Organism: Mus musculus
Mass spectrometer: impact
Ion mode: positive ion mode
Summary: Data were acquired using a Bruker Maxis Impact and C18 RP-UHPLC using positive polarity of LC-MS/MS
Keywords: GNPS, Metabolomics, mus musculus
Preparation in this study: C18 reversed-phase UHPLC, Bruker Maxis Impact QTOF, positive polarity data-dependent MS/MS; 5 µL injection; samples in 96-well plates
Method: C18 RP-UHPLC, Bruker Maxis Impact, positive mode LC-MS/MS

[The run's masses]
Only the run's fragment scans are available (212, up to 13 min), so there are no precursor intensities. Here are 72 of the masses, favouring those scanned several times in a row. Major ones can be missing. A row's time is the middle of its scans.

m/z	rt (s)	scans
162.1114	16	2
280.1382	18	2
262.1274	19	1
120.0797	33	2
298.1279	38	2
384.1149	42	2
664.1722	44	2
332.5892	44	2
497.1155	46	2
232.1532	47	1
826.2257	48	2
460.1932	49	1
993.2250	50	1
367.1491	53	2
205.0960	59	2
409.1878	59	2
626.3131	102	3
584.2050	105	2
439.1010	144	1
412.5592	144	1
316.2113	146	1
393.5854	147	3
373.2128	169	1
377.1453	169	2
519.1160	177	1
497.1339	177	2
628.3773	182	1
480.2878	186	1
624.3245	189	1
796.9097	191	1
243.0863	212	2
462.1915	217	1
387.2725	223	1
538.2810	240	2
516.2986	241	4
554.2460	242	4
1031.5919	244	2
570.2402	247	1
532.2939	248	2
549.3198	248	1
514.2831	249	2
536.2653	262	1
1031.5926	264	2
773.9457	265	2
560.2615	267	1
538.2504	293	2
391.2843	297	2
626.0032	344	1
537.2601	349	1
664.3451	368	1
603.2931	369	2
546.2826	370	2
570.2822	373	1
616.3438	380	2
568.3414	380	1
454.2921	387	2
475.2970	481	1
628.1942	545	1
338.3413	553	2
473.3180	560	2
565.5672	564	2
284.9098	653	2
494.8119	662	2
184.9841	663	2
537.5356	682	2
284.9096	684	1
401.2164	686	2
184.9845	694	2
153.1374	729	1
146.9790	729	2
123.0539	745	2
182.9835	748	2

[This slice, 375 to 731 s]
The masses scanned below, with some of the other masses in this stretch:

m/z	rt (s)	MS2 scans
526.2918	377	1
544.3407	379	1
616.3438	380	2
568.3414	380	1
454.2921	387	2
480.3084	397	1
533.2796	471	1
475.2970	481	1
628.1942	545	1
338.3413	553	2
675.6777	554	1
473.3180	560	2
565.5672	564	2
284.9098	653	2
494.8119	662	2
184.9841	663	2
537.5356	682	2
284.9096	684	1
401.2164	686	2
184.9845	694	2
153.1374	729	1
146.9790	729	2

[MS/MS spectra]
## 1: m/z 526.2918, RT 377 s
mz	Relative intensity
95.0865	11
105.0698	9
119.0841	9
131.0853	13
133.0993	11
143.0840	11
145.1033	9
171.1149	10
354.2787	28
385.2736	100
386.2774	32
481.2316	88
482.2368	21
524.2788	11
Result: LPE 22:6, C27H44NO7P, [M+H]+; lysophosphatidylethanolamine by its class-specific fragments.
Peak assignments:
  481.2316 = C25H38O7P+ (loss of C2H7N)
  171.1149 = C13H15+
  143.0840 = C11H11+
  131.0853 = C10H11+
  119.0841 = C9H11+
  105.0698 = C8H9+

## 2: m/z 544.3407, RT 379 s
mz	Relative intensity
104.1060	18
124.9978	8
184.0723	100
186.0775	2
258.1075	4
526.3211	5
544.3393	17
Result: lysophosphatidylcholine; LPC 20:4; C28H50NO7P; [M+H]+.
Peak assignments:
  544.3393 = precursor
  258.1075 = C8H21NO6P+
  184.0723 = C5H15NO4P+
  104.1060 = C5H14NO+

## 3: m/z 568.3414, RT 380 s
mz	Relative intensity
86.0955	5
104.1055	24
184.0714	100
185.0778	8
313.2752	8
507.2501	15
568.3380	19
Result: Lipid: LPC 22:6 (C30H50NO7P, [M+H]+).
Peak assignments:
  568.3380 = precursor
  184.0714 = C5H15NO4P+
  104.1055 = C5H14NO+
  86.0955 = C5H12N+

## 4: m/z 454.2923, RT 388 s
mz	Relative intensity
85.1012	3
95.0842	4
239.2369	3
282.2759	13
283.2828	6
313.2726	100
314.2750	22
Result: Fragments are those of a lysophosphatidylethanolamine. Mass fits LPE 16:0, C21H44NO7P, as [M+H]+.
Peak assignments:
  313.2726 = C19H37O3+
  282.2759 = C18H36NO+

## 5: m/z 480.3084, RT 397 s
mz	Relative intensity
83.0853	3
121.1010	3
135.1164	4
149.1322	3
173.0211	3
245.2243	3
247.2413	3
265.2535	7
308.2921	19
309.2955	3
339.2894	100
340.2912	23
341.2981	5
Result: Fragments are those of a lysophosphatidylethanolamine. Mass fits LPE 18:1, C23H46NO7P, as [M+H]+.
Peak assignments:
  308.2921 = C20H38NO+

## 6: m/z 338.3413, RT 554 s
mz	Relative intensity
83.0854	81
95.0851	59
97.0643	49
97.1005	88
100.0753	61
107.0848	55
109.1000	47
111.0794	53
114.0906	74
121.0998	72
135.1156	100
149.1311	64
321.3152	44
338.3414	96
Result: The ion is C22H44NO+. Estimated probability 1.00.
Peak assignments:
  338.3414 = precursor
  149.1311 = C11H17+
  135.1156 = C10H15+
  121.0998 = C9H13+
  114.0906 = C6H12NO+
  111.0794 = C7H11O+
  109.1000 = C8H13+
  107.0848 = C8H11+
  100.0753 = C5H10NO+
  97.1005 = C7H13+
  97.0643 = C6H9O+
  95.0851 = C7H11+
  83.0854 = C6H11+

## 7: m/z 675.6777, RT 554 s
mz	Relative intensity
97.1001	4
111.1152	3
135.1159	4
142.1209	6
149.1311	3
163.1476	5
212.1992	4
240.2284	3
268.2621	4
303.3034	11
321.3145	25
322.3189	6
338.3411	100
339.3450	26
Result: The ion is C44H87N2O2+. Estimated probability 1.00.
Peak assignments:
  338.3411 = C22H44NO+
  321.3145 = C22H41O+
  303.3034 = C22H39+
  163.1476 = C12H19+
  142.1209 = C8H16NO+
  97.1001 = C7H13+

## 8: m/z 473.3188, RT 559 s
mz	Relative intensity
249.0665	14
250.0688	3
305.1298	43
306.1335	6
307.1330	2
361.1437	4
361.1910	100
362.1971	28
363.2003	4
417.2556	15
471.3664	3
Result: Ion C29H46O3P+, likely [M+H]+ of C29H45O3P; structure open. Estimated probability 0.94.
Possible structures for C29H45O3P [M+H]+ (probability):
  CC(C)(C)c1ccc(OP(C)(=O)Oc2ccc(C(C)(C)C)cc2C(C)(C)C)c(C(C)(C)C)c1, p=25%
  bis(2,4-ditert-butylphenyl) methyl phosphite, COP(Oc1ccc(C(C)(C)C)cc1C(C)(C)C)Oc1ccc(C(C)(C)C)cc1C(C)(C)C, p=14%
  Cc1cc(C(C)(C)C)c(OP(O)Oc2ccc(C(C)(C)C)cc2C(C)(C)C)c(C(C)(C)C)c1, p=11%
  not listed, p=50%
Peak assignments:
  361.1910 = C21H30O3P+
  249.0665 = C13H14O3P+

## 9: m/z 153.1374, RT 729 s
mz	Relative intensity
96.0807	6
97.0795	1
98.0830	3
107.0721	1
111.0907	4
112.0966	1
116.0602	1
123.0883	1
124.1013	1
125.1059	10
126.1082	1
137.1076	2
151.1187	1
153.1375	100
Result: The ion is C9H17N2+. Estimated probability 1.00.
Peak assignments:
  153.1375 = precursor
  125.1059 = C7H13N2+ (loss of C2H4)
  111.0907 = C6H11N2+ (loss of C3H6)
  96.0807 = C6H10N+ (loss of C3H7N)

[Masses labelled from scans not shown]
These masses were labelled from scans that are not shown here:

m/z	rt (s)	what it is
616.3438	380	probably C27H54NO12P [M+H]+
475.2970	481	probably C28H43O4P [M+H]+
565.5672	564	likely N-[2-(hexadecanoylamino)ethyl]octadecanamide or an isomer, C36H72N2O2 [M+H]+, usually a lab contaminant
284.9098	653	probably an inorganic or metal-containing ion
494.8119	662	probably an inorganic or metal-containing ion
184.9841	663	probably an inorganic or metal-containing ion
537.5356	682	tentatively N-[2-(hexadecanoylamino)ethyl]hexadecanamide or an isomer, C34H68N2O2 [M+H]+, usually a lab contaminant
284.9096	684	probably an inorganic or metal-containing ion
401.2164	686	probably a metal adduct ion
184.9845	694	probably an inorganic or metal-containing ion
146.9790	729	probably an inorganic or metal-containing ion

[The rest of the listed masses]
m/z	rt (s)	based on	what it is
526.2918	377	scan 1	LPE 22:6, C27H44NO7P [M+H]+
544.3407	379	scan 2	LPC 20:4, C28H50NO7P [M+H]+
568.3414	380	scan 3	LPC 22:6, C30H50NO7P [M+H]+
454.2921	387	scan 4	LPE 16:0, C21H44NO7P [M+H]+
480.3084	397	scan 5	LPE 18:1, C23H46NO7P [M+H]+
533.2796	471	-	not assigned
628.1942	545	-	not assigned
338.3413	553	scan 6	C22H44NO+
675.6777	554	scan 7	C44H87N2O2+
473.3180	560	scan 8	probably C29H45O3P [M+H]+
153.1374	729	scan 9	C9H17N2+